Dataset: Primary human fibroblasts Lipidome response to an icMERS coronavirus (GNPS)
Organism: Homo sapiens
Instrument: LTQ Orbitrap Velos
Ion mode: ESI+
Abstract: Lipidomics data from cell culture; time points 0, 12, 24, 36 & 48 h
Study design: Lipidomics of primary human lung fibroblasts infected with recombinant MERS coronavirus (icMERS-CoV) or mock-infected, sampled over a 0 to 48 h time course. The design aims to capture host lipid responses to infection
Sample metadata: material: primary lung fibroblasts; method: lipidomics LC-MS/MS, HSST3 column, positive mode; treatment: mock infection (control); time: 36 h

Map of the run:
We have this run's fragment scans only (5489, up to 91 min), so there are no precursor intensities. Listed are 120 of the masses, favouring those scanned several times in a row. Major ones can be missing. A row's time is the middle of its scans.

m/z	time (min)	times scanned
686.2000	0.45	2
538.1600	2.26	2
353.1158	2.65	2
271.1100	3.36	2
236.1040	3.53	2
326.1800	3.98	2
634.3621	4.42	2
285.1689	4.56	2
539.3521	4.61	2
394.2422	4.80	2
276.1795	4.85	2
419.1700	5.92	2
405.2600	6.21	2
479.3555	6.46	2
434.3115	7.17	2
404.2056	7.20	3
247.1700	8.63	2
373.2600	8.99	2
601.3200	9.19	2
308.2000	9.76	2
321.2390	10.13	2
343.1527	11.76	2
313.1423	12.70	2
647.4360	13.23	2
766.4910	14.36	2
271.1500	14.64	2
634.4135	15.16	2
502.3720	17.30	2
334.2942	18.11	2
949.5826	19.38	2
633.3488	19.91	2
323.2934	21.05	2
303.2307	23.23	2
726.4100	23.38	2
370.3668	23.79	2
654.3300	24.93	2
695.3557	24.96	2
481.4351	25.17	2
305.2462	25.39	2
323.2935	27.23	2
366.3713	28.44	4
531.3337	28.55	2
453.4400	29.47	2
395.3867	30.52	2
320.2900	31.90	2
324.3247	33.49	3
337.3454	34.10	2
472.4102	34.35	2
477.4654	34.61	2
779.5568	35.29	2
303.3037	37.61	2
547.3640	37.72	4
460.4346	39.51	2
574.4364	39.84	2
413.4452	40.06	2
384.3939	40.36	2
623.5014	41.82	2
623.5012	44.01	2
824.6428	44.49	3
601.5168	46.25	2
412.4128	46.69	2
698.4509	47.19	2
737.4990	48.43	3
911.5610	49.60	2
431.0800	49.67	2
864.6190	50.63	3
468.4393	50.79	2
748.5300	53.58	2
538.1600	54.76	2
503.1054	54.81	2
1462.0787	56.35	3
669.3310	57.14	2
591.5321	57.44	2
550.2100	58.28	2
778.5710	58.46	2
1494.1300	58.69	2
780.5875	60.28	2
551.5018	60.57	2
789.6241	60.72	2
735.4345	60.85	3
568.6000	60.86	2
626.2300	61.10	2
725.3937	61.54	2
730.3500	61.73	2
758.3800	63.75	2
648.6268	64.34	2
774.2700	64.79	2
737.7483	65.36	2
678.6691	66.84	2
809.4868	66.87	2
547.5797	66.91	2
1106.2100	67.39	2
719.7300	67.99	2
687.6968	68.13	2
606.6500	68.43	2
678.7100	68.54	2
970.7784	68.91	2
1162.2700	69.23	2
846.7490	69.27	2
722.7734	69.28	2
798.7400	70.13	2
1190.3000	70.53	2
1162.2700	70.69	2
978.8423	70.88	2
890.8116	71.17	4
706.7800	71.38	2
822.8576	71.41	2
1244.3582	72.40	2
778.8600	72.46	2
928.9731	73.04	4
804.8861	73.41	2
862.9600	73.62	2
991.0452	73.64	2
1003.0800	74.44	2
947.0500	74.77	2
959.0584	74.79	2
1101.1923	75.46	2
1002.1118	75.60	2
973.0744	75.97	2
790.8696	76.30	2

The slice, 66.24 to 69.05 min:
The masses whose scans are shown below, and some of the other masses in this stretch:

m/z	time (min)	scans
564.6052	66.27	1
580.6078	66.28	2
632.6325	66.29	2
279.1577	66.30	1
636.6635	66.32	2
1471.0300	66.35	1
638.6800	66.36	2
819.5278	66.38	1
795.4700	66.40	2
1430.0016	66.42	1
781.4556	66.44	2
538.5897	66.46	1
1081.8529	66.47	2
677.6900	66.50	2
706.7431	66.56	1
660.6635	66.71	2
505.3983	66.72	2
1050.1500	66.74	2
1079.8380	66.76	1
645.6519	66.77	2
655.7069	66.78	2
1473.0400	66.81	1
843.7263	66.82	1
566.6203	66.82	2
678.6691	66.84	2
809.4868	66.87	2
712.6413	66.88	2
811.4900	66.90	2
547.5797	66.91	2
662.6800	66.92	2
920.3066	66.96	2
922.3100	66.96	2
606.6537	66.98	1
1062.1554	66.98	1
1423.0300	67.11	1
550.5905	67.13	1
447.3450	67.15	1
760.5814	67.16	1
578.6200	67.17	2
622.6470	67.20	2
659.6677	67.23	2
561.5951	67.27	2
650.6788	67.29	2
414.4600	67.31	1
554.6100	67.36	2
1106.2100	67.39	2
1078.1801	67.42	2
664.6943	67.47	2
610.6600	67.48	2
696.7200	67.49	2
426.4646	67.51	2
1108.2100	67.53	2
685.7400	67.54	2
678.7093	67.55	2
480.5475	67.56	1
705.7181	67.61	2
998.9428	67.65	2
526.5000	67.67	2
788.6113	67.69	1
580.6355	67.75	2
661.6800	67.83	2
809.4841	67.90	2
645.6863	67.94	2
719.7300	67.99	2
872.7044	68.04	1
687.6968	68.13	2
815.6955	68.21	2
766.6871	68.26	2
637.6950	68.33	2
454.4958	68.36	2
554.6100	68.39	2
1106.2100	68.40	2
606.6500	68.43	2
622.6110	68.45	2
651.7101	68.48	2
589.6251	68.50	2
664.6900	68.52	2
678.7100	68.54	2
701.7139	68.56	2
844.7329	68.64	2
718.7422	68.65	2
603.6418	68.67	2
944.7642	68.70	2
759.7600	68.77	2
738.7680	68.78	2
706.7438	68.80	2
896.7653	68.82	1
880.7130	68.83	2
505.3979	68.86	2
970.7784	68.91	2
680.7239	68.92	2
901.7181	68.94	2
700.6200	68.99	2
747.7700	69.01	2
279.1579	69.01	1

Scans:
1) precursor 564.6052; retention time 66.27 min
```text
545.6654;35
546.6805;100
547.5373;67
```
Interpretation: Ion formula probably C38H78NO+.

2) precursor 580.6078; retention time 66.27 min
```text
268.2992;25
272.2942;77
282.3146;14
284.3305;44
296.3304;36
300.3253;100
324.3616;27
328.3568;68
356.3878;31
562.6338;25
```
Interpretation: No confident formula. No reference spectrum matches.

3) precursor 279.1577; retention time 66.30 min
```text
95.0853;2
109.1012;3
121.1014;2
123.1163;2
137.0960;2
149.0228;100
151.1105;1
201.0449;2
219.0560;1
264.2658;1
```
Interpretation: [M+H]+ of C16H22O4; a weak lead is Dibutyl phthalate, CCCCOC(=O)c1ccccc1C(=O)OCCCC or something close to it. (p = 0.52). Class: Benzene and substituted derivatives.
Peaks: 149.0228 C8H5O3+ (C8H18O lost)

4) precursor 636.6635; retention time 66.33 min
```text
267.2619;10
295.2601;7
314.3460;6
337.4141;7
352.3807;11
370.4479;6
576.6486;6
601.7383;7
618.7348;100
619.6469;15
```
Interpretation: Ion formula probably C42H86NO2+.

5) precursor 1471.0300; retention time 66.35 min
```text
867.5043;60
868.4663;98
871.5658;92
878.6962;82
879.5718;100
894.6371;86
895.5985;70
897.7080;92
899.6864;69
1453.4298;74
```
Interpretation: Ion formula probably C81H150NO17P2+. Some main peaks are unassigned, so the spectrum may be mixed.

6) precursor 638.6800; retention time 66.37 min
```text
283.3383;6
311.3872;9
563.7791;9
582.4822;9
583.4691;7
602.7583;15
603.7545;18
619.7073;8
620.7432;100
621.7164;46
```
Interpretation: Ion formula probably C42H88NO2+. This scan alone may not settle the call.

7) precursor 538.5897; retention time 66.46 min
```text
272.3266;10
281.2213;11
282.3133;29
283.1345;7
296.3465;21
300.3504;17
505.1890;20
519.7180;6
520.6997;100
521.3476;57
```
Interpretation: Ion formula probably C36H76NO+.

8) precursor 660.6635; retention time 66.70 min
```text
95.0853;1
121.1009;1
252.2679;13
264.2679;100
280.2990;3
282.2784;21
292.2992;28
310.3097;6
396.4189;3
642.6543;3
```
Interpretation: The fragments point to ceramide: Cer 18:1;O2/26:0, C44H87NO3, [M+H-H2O]+.
Peaks: 310.3097 C20H40NO+; 292.2992 C20H38N+; 282.2784 C18H36NO+; 264.2679 C18H34N+; 252.2679 C17H34N+

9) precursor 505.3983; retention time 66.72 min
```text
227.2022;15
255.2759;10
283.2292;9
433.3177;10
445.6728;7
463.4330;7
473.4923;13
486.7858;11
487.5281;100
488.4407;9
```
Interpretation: Ion formula probably C30H53N2O4+. This scan alone may not settle the call.

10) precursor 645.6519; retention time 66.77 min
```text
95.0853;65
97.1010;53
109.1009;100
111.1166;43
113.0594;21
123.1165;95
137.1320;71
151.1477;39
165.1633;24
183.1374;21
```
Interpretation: Ion formula probably C44H85O2+. (p = 0.64).
Peaks: 183.1374 C11H19O2+; 165.1633 C12H21+; 151.1477 C11H19+; 137.1320 C10H17+; 123.1165 C9H15+; 113.0594 C6H9O2+; 111.1166 C8H15+; 109.1009 C8H13+; 97.1010 C7H13+; 95.0853 C7H11+

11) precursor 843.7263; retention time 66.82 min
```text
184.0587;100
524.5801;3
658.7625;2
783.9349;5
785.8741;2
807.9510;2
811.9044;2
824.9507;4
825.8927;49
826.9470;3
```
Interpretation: Ion formula probably C49H100N2O6P+. This scan alone may not settle the call.

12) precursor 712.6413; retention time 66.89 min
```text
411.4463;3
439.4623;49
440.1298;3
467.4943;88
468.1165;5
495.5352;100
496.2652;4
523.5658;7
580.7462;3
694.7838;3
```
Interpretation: Composition C43H86NO6+; not identified further. This scan alone may not settle the call.

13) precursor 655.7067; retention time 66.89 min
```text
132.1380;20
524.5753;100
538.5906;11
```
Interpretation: Reads as inorganic or metal-containing ion. (p = 0.80)

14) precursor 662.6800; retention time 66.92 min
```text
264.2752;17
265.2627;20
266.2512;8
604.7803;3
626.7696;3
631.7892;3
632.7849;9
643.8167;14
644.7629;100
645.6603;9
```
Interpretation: Ion formula probably C44H88NO2+. This scan alone may not settle the call. Some main peaks are unassigned, so the spectrum may be mixed.

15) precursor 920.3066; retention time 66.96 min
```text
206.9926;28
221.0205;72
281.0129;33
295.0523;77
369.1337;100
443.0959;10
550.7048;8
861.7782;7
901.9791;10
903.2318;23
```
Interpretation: Reads as siloxane background ion. This scan alone may not settle the call. (p = 0.93)

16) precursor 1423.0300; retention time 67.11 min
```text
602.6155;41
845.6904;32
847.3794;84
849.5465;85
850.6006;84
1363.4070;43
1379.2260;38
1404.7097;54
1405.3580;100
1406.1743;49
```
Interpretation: Ion formula probably C77H150NO17P2+. Some main peaks are unassigned, so the spectrum may be mixed.

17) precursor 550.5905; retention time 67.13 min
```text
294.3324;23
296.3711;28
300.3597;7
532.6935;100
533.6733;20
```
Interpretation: Ion formula probably C37H76NO+. This scan alone may not settle the call.

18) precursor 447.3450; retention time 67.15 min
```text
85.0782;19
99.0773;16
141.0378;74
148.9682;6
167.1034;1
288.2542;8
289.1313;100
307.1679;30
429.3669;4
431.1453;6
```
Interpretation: Ion formula probably C28H47O4+. This scan alone may not settle the call. Some main peaks are unassigned, so the spectrum may be mixed.

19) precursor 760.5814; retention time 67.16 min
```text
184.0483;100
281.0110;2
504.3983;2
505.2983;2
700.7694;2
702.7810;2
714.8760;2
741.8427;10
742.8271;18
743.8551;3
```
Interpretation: Composition C42H83NO8P+; not identified further. (p = 0.94) Class: Glycerophospholipids. This scan alone may not settle the call.

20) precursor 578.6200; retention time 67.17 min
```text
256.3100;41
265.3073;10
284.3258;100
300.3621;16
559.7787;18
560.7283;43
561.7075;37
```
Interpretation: Ion formula probably C39H80NO+. This scan alone may not settle the call.

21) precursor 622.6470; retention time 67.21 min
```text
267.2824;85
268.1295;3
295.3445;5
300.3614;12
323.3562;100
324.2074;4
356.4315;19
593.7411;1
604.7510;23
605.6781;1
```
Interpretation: Ion formula probably C41H84NO2+. This scan alone may not settle the call. Some main peaks are unassigned, so the spectrum may be mixed.

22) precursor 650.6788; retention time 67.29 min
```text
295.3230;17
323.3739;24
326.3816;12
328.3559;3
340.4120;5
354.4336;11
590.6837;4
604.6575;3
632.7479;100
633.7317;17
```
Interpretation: Ion formula probably C43H88NO2+. This scan alone may not settle the call.

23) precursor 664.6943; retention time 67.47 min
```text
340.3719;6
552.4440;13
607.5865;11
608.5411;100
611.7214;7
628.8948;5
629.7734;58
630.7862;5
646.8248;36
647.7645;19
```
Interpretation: Ion formula probably C44H90NO2+. This scan alone may not settle the call. Some main peaks are unassigned, so the spectrum may be mixed.

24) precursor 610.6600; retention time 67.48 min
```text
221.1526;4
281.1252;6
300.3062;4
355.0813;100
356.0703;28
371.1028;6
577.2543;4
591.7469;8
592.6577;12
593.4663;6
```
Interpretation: Reads as siloxane background ion. This scan alone may not settle the call. (p = 0.93)

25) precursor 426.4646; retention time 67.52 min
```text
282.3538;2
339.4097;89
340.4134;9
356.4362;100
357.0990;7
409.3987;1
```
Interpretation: Composition C28H60NO+; not identified further. This scan alone may not settle the call.

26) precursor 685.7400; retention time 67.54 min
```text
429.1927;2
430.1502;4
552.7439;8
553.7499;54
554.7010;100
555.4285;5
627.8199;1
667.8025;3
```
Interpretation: Reads as inorganic or metal-containing ion. This scan alone may not settle the call. (p = 0.76)

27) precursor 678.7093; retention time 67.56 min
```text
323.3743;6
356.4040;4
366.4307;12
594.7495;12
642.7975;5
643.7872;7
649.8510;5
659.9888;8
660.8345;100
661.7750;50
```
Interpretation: Reads as inorganic or metal-containing ion. This scan alone may not settle the call. (p = 0.76)

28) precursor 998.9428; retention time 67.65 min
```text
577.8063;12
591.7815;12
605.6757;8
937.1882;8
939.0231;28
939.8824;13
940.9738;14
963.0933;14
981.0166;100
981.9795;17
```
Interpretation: Ion formula probably C65H124NO5+.

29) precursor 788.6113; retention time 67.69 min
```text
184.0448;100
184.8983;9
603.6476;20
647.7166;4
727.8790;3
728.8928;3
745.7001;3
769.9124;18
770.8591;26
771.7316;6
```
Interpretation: Ion formula probably C44H87NO8P+.

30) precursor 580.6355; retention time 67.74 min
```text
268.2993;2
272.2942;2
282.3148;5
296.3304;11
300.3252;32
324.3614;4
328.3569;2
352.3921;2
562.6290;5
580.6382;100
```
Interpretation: Likely formula C39H81NO ([M+H]+, ion C39H82NO+). (p = 0.74). Class: Organonitrogen compounds.
Peaks: 580.6382 C39H82NO+ precursor; 562.6290 C39H80N+ (H2O lost); 352.3921 C24H50N+; 328.3569 C21H46NO+; 324.3614 C22H46N+; 300.3252 C19H42NO+; 296.3304 C20H42N+; 282.3148 C19H40N+; 272.2942 C17H38NO+; 268.2993 C18H38N+

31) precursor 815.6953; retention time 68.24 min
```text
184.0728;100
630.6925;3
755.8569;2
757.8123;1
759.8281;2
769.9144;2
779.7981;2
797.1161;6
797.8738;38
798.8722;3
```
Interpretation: Lipid: SM 42:1;O2 (C47H95N2O6P, [M+H]+). Only the total of carbons and double bonds is known.
Peaks: 184.0728 C5H15NO4P+

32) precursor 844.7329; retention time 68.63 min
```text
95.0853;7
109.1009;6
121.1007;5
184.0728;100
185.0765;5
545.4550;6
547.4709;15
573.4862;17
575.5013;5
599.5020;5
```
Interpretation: C53H94O6, seen as [M+NH4]+: TG 50:4. (triacylglycerol).
Peaks: 599.5020 C39H67O4+; 575.5013 C37H67O4+; 573.4862 C37H65O4+; 547.4709 C35H63O4+; 545.4550 C35H61O4+; 121.1007 C9H13+; 109.1009 C8H13+; 95.0853 C7H11+

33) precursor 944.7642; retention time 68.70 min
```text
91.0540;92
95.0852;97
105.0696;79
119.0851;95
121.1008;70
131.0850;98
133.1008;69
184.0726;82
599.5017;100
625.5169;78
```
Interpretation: [M+NH4]+ of TG 58:10, C61H98O6 (rule-based lipid annotation).
Peaks: 625.5169 C41H69O4+; 599.5017 C39H67O4+; 133.1008 C10H13+; 131.0850 C10H11+; 121.1008 C9H13+; 119.0851 C9H11+; 105.0696 C8H9+; 95.0852 C7H11+; 91.0540 C7H7+

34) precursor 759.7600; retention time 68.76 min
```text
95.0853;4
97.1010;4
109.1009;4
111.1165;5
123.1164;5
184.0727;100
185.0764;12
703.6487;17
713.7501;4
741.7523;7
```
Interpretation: Fragments with one fitting formula: 123.1164 C9H15+, 111.1165 C8H15+. No confident formula. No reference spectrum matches.

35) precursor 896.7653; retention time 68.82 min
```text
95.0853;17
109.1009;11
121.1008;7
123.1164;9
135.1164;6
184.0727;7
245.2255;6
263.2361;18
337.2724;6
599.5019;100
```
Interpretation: Lipid: TG 54:6 (C57H98O6, [M+NH4]+).
Peaks: 599.5019 C39H67O4+; 337.2724 C21H37O3+; 263.2361 C18H31O+; 245.2255 C18H29+; 135.1164 C10H15+; 123.1164 C9H15+; 121.1008 C9H13+; 109.1009 C8H13+; 95.0853 C7H11+

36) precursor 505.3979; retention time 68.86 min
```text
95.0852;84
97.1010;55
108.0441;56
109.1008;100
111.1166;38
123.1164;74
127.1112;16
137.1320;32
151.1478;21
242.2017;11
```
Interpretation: Formula candidates: C30H53N2O4+ 0.70. The first would be C30H52N2O4 as [M+H]+. Assuming C30H53N2O4+: assigned product ions: 151.1478 C11H19+, 137.1320 C10H17+, 127.1112 C8H15O+, 123.1164 C9H15+, 111.1166 C8H15+, 109.1008 C8H13+, 108.0441 C6H6NO+, 97.1010 C7H13+, 95.0852 C7H11+. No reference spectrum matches.

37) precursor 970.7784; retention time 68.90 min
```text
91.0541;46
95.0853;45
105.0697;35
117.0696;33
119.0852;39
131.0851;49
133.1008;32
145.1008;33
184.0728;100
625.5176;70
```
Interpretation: Lipid: TG 60:11 (C63H100O6, [M+NH4]+).
Peaks: 625.5176 C41H69O4+; 145.1008 C11H13+; 133.1008 C10H13+; 131.0851 C10H11+; 119.0852 C9H11+; 117.0696 C9H9+; 105.0697 C8H9+; 95.0853 C7H11+; 91.0541 C7H7+

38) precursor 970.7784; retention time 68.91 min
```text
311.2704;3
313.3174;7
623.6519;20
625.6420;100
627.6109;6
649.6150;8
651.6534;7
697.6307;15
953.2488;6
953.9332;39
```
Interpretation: Composition C63H104NO6+; not identified further. This scan alone may not settle the call.

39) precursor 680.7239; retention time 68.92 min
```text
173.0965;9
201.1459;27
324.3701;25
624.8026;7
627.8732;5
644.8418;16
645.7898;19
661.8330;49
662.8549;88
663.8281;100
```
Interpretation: Reads as inorganic or metal-containing ion. This scan alone may not settle the call. (p = 0.71)

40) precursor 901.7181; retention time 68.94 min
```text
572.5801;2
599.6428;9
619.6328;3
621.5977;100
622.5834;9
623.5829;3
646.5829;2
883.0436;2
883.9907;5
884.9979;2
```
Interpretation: Ion formula probably C57H98NaO6+.
Peaks: 621.5977 C44H77O+

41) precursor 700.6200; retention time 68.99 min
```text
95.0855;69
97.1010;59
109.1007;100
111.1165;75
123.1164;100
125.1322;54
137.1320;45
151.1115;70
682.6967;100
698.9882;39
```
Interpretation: Fragments with one fitting formula: 137.1320 C10H17+, 125.1322 C9H17+, 123.1164 C9H15+, 111.1165 C8H15+, 109.1007 C8H13+, 97.1010 C7H13+, 95.0855 C7H11+. No confident formula. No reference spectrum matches.

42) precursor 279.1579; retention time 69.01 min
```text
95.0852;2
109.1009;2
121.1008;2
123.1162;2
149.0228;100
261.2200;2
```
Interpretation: [M+H]+ of C16H22O4; a weak lead is Dibutyl phthalate, CCCCOC(=O)c1ccccc1C(=O)OCCCC or something close to it. (p = 0.52).
Peaks: 149.0228 C8H5O3+ (C8H18O lost)

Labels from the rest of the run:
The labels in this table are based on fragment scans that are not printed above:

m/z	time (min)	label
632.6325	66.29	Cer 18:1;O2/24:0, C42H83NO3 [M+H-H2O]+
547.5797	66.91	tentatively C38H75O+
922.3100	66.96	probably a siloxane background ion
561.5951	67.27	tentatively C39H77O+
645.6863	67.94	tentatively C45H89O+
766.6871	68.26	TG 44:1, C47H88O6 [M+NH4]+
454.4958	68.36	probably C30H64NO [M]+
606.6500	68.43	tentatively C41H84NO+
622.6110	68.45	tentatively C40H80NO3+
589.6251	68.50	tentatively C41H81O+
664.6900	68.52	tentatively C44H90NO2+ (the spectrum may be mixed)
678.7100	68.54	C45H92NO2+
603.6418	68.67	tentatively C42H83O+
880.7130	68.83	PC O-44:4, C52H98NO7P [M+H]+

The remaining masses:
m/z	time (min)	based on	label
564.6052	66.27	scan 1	tentatively C38H78NO+
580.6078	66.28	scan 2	unknown
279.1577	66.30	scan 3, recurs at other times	tentatively Dibutyl phthalate or an isomer, C16H22O4 [M+H]+, usually a lab contaminant (perhaps background, or a peak's tail)
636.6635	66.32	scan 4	tentatively C42H86NO2+
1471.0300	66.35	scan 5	tentatively C81H150NO17P2+ (the spectrum may be mixed)
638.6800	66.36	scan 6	tentatively C42H88NO2+
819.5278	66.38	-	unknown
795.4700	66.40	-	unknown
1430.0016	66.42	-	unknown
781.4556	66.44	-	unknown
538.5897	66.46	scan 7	tentatively C36H76NO+
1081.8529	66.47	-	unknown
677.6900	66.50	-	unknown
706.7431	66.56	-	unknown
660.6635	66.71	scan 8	Cer 18:1;O2/26:0, C44H87NO3 [M+H-H2O]+
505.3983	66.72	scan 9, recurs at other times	tentatively C30H53N2O4+ (perhaps background, or a peak's tail)
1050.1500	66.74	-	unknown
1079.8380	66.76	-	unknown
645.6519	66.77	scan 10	tentatively C44H85O2+
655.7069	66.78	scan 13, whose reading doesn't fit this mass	unknown
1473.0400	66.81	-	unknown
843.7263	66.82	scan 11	tentatively C49H100N2O6P+
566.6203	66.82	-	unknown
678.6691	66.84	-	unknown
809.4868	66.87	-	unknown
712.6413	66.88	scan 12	probably C43H86NO6+
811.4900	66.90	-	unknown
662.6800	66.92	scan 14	tentatively C44H88NO2+ (the spectrum may be mixed)
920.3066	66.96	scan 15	probably a siloxane background ion
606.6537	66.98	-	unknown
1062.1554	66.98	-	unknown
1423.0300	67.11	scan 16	tentatively C77H150NO17P2+ (the spectrum may be mixed)
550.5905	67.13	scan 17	tentatively C37H76NO+
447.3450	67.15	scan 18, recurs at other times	tentatively C28H47O4+ (the spectrum may be mixed) (perhaps background, or a peak's tail)
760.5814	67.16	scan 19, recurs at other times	probably C42H83NO8P+ (perhaps background, or a peak's tail)
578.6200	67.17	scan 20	tentatively C39H80NO+
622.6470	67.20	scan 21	tentatively C41H84NO2+ (the spectrum may be mixed)
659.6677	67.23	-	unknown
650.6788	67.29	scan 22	tentatively C43H88NO2+
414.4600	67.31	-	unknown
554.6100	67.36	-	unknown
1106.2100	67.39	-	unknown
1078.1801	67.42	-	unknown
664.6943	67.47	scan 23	tentatively C44H90NO2+ (the spectrum may be mixed)
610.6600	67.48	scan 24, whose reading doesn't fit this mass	unknown
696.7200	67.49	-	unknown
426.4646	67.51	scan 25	probably C28H60NO+
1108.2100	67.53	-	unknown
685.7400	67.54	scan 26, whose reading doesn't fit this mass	unknown
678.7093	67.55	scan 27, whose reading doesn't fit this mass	unknown
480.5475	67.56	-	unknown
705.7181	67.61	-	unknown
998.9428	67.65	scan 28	tentatively C65H124NO5+
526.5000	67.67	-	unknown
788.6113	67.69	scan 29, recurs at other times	tentatively C44H87NO8P+ (perhaps background, or a peak's tail)
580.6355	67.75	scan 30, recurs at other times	probably C39H81NO [M+H]+ (perhaps background, or a peak's tail)
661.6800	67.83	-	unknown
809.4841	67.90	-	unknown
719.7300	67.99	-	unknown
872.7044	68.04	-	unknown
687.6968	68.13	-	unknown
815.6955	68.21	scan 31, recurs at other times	SM 42:1;O2, C47H95N2O6P [M+H]+ (perhaps background, or a peak's tail)
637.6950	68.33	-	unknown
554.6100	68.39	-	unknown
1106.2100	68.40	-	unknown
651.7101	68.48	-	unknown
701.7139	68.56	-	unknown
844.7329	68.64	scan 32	putatively TG 50:4, C53H94O6 [M+NH4]+
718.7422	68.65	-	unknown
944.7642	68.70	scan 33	TG 58:10, C61H98O6 [M+NH4]+
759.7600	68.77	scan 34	unknown
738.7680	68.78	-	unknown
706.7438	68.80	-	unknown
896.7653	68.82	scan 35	TG 54:6, C57H98O6 [M+NH4]+
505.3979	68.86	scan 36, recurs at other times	unknown (perhaps background, or a peak's tail)
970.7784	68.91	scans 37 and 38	TG 60:11, C63H100O6 [M+NH4]+
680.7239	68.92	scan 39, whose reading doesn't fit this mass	unknown
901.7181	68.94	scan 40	tentatively C57H98NaO6+
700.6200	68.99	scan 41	unknown
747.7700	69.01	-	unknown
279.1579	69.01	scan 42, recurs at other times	tentatively Dibutyl phthalate or an isomer, C16H22O4 [M+H]+, usually a lab contaminant (perhaps background, or a peak's tail)